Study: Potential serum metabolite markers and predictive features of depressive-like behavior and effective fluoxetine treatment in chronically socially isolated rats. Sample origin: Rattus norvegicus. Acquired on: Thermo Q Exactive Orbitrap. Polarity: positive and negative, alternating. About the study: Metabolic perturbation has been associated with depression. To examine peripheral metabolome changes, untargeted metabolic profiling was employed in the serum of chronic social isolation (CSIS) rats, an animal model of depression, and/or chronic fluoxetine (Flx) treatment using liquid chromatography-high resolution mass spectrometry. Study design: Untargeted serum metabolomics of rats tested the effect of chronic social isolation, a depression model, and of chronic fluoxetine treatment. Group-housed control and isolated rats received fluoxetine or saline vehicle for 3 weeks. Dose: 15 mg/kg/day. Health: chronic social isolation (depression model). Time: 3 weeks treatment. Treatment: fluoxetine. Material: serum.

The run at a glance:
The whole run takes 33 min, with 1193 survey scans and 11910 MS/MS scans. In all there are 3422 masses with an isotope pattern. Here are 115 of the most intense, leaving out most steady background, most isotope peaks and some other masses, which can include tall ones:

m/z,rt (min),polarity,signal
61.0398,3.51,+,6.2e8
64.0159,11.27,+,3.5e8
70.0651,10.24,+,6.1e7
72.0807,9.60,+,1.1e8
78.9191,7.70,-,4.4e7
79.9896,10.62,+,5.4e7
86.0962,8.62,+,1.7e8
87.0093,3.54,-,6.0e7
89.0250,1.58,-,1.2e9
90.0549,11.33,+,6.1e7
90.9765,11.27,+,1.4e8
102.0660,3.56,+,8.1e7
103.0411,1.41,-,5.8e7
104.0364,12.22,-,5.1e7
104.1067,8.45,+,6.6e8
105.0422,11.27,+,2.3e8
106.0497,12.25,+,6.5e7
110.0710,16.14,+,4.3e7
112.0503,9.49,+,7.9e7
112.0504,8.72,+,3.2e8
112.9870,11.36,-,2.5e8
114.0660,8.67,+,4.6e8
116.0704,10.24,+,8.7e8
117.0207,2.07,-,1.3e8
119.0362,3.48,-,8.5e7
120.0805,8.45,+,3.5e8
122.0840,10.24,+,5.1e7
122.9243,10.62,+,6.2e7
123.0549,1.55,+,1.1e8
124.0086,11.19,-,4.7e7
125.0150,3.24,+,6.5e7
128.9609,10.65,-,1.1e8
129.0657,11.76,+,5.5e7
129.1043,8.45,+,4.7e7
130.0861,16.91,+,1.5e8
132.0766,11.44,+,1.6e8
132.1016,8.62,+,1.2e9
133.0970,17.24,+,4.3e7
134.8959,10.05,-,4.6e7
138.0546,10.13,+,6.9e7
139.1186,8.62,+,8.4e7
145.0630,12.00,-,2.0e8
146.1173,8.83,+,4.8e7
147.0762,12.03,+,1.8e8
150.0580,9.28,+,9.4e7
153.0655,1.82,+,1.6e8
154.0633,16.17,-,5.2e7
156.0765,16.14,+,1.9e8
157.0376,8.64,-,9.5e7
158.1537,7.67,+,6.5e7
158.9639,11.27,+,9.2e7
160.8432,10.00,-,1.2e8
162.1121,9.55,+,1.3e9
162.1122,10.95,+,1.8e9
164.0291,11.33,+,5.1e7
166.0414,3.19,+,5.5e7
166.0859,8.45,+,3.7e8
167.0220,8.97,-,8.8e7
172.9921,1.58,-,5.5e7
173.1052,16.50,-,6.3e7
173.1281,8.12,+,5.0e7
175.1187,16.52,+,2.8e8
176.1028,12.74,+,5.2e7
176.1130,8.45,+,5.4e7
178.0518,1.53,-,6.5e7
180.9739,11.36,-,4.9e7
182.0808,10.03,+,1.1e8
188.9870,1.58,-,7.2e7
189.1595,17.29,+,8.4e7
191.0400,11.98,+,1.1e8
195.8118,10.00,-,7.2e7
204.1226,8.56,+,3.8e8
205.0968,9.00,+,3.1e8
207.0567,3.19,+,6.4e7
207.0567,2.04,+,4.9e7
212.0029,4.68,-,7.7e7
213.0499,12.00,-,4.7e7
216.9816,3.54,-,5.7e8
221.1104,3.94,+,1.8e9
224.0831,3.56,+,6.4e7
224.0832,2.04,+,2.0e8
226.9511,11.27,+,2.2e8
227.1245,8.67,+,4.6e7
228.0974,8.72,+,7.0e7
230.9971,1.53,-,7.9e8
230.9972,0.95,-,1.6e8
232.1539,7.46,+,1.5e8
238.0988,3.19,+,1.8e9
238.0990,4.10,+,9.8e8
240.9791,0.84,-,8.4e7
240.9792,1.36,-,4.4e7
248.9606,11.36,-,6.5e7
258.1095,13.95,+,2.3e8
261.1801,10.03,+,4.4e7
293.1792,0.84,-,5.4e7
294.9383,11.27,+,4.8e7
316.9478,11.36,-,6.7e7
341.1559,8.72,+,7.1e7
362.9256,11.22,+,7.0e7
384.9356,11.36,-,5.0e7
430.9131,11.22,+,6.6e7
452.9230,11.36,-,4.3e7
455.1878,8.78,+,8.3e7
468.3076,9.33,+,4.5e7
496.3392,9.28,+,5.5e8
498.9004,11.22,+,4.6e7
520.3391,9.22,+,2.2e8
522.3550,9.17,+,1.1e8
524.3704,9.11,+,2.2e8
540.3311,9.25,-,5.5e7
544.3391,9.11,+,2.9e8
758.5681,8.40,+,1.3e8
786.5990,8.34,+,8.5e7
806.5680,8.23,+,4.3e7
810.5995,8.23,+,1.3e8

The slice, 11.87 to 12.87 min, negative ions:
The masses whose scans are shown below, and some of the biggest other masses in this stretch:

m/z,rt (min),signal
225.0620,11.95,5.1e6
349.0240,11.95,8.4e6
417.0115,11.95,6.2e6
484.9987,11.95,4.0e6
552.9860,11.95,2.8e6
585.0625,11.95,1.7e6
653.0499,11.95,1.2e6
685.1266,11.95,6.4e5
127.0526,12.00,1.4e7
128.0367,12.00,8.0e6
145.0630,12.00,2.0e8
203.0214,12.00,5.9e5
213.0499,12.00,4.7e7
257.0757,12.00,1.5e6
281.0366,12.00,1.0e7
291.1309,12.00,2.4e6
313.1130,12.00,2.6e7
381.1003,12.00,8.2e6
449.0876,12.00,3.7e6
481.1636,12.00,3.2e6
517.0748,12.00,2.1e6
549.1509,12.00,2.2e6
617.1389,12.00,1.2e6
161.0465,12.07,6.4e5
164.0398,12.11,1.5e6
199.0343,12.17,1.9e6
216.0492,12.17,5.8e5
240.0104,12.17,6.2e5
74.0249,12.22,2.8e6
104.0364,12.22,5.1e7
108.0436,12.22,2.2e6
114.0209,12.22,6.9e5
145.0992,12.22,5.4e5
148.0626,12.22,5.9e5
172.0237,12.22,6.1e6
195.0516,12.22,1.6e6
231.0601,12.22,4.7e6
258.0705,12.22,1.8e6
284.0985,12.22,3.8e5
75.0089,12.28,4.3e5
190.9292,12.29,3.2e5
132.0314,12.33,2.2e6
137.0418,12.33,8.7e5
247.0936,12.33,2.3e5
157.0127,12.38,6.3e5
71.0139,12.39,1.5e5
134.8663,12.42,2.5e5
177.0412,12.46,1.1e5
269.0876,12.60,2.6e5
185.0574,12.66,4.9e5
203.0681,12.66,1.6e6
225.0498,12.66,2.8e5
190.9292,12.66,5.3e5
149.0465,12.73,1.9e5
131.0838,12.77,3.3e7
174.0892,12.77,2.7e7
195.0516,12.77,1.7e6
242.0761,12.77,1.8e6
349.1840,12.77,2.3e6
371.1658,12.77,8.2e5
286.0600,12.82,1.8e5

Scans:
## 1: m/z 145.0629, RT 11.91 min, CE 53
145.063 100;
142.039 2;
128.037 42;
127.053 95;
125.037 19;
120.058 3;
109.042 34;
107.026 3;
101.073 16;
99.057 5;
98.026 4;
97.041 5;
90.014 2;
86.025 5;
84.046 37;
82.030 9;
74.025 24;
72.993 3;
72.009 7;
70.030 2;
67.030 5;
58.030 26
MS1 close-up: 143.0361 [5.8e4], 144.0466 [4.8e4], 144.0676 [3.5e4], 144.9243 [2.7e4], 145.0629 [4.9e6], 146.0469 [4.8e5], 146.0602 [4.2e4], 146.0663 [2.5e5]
Likely formula C5H10N2O3 ([M-H]-, ion C5H9N2O3-). (p = 0.90).
Assigned peaks: 145.063 = C5H9N2O3- (precursor); 128.037 = C5H6NO3- (loss of NH3); 127.053 = C5H7N2O2- (loss of H2O); 101.073 = C4H9N2O- (loss of CO2); 99.057 = C4H7N2O- (loss of CH2O2); 98.026 = C4H4NO2- (loss of CH5NO); 97.041 = C4H5N2O- (loss of CH4O2); 86.025 = C3H4NO2- (loss of C2H5NO); 84.046 = C4H6NO- (loss of CH3NO2); 82.030 = C4H4NO- (loss of CH5NO2); 74.025 = C2H4NO2- (loss of C3H5NO); 72.009 = C2H2NO2- (loss of C3H7NO); 67.030 = C3H3N2- (loss of C2H6O3); 58.030 = C2H4NO- (loss of C3H5NO2)
Possible structures for C5H10N2O3 [M-H]- (probability): Glutamine, NC(=O)CCC(N)C(=O)O, p=15%; Ala-gly, CC(N)C(=O)NCC(=O)O, p=5%; not listed, p=80%

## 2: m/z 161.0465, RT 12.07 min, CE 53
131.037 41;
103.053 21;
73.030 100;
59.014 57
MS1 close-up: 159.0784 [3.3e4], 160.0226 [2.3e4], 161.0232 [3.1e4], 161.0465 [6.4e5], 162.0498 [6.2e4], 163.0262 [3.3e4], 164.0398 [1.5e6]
Ion formula probably C7H5N4O-. Much of the strong signal is not assigned to this ion.

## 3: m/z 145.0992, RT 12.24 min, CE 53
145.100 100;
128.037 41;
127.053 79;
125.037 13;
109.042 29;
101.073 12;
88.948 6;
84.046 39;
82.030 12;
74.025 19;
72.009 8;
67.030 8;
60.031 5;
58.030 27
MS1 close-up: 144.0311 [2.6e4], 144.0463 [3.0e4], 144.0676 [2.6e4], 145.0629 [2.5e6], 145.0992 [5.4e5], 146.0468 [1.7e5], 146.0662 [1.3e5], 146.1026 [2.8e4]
Unknown. The spectrum may be mixed.

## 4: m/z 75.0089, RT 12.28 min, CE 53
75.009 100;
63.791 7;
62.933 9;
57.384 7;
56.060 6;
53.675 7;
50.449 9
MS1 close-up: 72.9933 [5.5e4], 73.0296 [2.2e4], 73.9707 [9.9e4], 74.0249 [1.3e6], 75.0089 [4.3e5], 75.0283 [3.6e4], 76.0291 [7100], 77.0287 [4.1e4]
Ion formula C2H3O3-; adduct and structure open. A better scan would help confirm this.

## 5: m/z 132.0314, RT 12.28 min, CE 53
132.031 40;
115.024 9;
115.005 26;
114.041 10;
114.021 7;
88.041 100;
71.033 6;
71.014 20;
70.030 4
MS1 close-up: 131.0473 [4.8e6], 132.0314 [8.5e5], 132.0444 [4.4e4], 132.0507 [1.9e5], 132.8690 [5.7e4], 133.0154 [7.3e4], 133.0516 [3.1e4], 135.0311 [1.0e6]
Mass differences fit NH3 to 115.005, CO2 to 88.041.

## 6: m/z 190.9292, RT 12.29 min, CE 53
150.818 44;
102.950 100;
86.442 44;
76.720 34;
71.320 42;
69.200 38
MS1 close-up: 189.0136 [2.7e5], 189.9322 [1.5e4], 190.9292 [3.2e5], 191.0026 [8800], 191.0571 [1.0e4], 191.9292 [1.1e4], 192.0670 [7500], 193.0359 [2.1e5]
Reads as inorganic or metal-containing ion. A better scan would help confirm this. (p = 0.78)

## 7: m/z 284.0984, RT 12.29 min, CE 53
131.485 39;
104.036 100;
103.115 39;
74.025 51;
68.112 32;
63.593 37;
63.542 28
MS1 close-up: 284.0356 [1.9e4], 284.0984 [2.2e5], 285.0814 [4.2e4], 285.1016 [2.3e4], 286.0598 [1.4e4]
Ion formula probably C9H18NO9-. A better scan would help confirm this. Much of the strong signal is not assigned to this ion.

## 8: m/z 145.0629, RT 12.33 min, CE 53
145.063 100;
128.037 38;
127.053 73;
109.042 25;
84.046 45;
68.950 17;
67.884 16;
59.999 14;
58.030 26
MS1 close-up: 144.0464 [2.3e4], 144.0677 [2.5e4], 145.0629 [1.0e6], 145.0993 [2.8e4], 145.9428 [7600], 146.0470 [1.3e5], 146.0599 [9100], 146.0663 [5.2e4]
Likely formula C5H10N2O3 ([M-H]-, ion C5H9N2O3-). (p = 0.87).
Assigned peaks: 145.063 = C5H9N2O3- (precursor); 127.053 = C5H7N2O2- (loss of H2O); 84.046 = C4H6NO- (loss of CH3NO2); 58.030 = C2H4NO- (loss of C3H5NO2)
Possible structures for C5H10N2O3 [M-H]- (probability): Glutamine, NC(=O)CCC(N)C(=O)O, p=15%; Ala-gly, CC(N)C(=O)NCC(=O)O, p=5%; not listed, p=80%

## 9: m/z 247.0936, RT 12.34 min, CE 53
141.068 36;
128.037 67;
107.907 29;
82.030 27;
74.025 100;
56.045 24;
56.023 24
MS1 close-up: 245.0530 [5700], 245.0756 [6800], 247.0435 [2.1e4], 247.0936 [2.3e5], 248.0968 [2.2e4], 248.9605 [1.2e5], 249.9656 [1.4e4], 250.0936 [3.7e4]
Likely formula C9H16N2O6 ([M-H]-, ion C9H15N2O6-). (p = 0.92). Class: Carboxylic acids and derivatives.
Assigned peaks: 141.068 = C6H9N2O2- (loss of C3H6O4); 128.037 = C5H6NO3- (loss of C4H9NO3); 82.030 = C4H4NO- (loss of C5H11NO5); 74.025 = C2H4NO2- (loss of C7H11NO4)
Possible structures for C9H16N2O6 [M-H]- (probability): gamma-glutamylthreonine, CC(O)C(NC(=O)CCC(N)C(=O)O)C(=O)O, p=46%; Glu-Thr, CC(O)C(NC(=O)C(N)CCC(=O)O)C(=O)O, p=13%; not listed, p=41%

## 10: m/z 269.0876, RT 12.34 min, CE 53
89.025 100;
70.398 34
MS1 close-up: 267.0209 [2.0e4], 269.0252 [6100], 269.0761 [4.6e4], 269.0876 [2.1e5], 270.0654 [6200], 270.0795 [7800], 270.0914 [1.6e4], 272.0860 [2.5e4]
Ion formula probably C9H17O9-. A better scan would help confirm this. (p = 0.80).
Assigned peaks: 89.025 = C3H5O3- (loss of C6H12O6)

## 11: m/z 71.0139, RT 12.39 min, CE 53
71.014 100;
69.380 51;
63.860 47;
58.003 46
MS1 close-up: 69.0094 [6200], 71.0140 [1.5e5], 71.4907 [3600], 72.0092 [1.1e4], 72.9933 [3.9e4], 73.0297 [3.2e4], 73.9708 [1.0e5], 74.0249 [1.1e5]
Ion formula probably C3H3O2-. Another ion of the same compound would help confirm this. Much of the strong signal is not assigned to this ion.

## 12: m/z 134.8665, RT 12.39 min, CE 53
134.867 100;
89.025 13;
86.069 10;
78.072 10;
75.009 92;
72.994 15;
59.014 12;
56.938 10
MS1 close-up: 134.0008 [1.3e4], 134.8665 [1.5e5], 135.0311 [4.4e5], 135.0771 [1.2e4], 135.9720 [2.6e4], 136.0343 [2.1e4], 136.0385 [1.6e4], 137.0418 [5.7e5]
No confident match or formula. The spectrum may be mixed.

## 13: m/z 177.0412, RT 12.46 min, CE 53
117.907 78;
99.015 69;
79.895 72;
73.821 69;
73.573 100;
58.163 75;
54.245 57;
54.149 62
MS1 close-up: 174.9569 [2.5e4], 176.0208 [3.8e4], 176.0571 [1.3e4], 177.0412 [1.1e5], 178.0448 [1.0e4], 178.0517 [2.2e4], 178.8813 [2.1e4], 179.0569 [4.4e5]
Ion formula probably C7H5N4O2-. Much of the strong signal is not assigned to this ion.

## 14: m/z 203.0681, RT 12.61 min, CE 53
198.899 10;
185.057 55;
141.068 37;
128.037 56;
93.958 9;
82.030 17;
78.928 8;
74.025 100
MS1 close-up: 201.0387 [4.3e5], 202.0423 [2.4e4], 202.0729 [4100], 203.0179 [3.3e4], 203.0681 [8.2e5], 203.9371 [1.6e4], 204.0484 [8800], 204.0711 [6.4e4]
Mass differences fit H2O to 185.057, C2H5NO2 to 128.037, C5H7NO3 to 74.025.

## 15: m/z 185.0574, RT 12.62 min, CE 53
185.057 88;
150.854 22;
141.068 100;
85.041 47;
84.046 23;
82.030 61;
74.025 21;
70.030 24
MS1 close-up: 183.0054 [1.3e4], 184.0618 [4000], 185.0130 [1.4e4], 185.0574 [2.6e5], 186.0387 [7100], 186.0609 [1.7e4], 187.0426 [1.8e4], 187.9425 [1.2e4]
Likely formula C7H10N2O4 ([M-H]-, ion C7H9N2O4-). (p = 0.87).
Assigned peaks: 185.057 = C7H9N2O4- (precursor); 141.068 = C6H9N2O2- (loss of CO2); 85.041 = C3H5N2O- (loss of C4H4O3); 84.046 = C4H6NO- (loss of C3H3NO3); 82.030 = C4H4NO- (loss of C3H5NO3); 74.025 = C2H4NO2- (loss of C5H5NO2); 70.030 = C3H4NO- (loss of C4H5NO3)
Possible structures for C7H10N2O4 [M-H]- (probability): aspartyl-alanyl-diketopiperazine, CC1NC(=O)C(CC(=O)O)NC1=O, p=7%; O=C(O)CCC1NC(=O)CNC1=O, p=3%; not listed, p=90%

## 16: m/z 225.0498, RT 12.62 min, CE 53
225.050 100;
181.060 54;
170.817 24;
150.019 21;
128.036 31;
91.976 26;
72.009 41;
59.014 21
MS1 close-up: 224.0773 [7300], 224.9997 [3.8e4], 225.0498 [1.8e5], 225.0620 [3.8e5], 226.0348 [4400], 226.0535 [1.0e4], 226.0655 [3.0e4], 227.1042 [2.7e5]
Ion formula probably C7H10N2NaO5-. Another ion of the same compound would help confirm this. (p = 0.52) The spectrum may be mixed.
Assigned peaks: 225.050 = C7H10N2NaO5- (precursor); 181.060 = C6H10N2NaO3- (loss of CO2); 150.019 = C7H4NO3-; 128.036 = C5H6NO3- (loss of C2H4NNaO2); 72.009 = C2H2NO2- (loss of C5H8NNaO3); 59.014 = C2H3O2- (loss of C5H7N2NaO3)

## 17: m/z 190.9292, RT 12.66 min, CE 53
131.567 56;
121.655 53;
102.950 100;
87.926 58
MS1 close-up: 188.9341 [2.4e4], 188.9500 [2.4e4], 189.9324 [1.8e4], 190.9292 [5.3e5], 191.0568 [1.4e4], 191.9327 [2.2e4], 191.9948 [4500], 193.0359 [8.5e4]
Reads as inorganic or metal-containing ion. A better scan would help confirm this. (p = 0.78)

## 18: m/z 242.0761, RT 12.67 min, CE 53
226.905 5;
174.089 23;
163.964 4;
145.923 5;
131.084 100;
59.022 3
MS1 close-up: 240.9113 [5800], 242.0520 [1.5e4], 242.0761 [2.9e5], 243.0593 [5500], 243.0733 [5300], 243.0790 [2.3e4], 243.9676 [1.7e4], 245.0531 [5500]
Ion formula probably C7H13N3NaO5-. Another ion of the same compound would help confirm this. (p = 0.57).
Assigned peaks: 174.089 = C6H12N3O3- (loss of CHNaO2); 131.084 = C5H11N2O2- (loss of C2H2NNaO3)

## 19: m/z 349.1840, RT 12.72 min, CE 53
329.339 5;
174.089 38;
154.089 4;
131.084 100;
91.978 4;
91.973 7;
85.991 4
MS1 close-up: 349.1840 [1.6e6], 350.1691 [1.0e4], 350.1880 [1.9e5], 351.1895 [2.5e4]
Ion formula C12H25N6O6-; adduct and structure open. A better scan would help confirm this. (p = 0.97).
Assigned peaks: 174.089 = C6H12N3O3- (loss of C6H13N3O3); 131.084 = C5H11N2O2-

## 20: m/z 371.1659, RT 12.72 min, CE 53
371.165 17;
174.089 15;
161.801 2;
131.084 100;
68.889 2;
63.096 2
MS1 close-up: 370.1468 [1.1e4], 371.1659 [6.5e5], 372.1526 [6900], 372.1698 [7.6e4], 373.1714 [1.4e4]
Ion formula probably C12H24N6NaO6-. Another ion of the same compound would help confirm this. (p = 0.87).
Assigned peaks: 371.165 = C12H24N6NaO6- (precursor); 174.089 = C6H12N3O3- (loss of C6H12N3NaO3)

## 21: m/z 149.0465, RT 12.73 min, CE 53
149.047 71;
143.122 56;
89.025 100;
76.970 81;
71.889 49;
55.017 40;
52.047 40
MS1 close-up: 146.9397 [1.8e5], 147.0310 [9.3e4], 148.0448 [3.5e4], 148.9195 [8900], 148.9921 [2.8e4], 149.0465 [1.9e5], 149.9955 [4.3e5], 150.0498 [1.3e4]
Ion formula probably C6H5N4O-. A better scan would help confirm this. Much of the strong signal is not assigned to this ion.

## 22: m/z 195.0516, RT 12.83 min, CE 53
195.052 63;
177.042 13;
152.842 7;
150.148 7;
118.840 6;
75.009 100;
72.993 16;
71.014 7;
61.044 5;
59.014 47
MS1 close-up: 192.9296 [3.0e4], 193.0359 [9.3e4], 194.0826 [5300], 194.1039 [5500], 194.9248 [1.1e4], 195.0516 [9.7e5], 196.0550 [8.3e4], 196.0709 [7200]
Ion formula C6H11O7-; adduct and structure open. (p = 0.92).
Assigned peaks: 195.052 = C6H11O7- (precursor); 177.042 = C6H9O6- (loss of H2O); 75.009 = C2H3O3- (loss of C4H8O4); 72.993 = C2HO3- (loss of C4H10O4); 71.014 = C3H3O2- (loss of C3H8O5); 59.014 = C2H3O2- (loss of C4H8O5)

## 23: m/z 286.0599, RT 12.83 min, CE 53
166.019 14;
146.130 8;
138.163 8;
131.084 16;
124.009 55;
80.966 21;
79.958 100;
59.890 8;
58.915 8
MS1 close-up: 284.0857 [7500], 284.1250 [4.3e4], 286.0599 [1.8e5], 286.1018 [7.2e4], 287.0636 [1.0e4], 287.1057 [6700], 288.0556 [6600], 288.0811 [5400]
Mass differences fit C6H10O5 to 124.009.

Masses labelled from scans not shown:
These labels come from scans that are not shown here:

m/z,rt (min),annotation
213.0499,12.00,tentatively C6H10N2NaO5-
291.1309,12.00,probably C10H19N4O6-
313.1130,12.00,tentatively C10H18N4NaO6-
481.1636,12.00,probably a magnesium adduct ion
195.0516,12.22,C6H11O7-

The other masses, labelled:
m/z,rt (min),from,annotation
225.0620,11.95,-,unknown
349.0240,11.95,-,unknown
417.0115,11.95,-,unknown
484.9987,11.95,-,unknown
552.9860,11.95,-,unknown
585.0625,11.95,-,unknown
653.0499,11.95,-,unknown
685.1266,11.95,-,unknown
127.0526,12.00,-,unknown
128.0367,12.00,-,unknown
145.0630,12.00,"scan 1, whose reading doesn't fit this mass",unknown
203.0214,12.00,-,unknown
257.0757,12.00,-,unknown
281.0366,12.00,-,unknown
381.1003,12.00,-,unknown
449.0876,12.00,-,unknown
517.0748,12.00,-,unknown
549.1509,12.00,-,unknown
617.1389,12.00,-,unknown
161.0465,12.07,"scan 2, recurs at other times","tentatively C7H5N4O- (the spectrum may be mixed) (perhaps background, or a peak's tail)"
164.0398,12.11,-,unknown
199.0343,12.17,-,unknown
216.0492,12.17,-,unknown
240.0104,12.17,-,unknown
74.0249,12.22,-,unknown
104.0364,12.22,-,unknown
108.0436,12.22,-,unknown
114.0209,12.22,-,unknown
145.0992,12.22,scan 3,unknown
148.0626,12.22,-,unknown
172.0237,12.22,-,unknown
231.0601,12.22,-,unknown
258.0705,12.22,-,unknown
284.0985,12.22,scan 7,tentatively C9H18NO9- (the spectrum may be mixed)
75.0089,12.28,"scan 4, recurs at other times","probably C2H3O3- (perhaps background, or a peak's tail)"
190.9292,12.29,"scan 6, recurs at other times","probably an inorganic or metal-containing ion (perhaps background, or a peak's tail)"
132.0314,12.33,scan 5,unknown
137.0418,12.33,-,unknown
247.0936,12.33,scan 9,probably C9H16N2O6 [M-H]-
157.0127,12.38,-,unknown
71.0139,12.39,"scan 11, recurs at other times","tentatively C3H3O2- (the spectrum may be mixed) (perhaps background, or a peak's tail)"
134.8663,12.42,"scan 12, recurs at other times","unknown (perhaps background, or a peak's tail)"
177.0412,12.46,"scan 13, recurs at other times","tentatively C7H5N4O2- (the spectrum may be mixed) (perhaps background, or a peak's tail)"
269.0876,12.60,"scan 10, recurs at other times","tentatively C9H17O9- (perhaps background, or a peak's tail)"
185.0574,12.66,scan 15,probably C7H10N2O4 [M-H]-
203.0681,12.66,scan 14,unknown
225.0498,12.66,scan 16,tentatively C7H10N2NaO5- (the spectrum may be mixed)
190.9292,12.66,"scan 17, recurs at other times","probably an inorganic or metal-containing ion (perhaps background, or a peak's tail)"
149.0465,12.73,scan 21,tentatively C6H5N4O- (the spectrum may be mixed)
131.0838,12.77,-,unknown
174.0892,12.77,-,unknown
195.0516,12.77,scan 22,C6H11O7-
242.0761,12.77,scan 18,tentatively C7H13N3NaO5-
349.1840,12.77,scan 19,probably C12H25N6O6-
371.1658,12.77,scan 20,tentatively C12H24N6NaO6-
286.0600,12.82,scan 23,unknown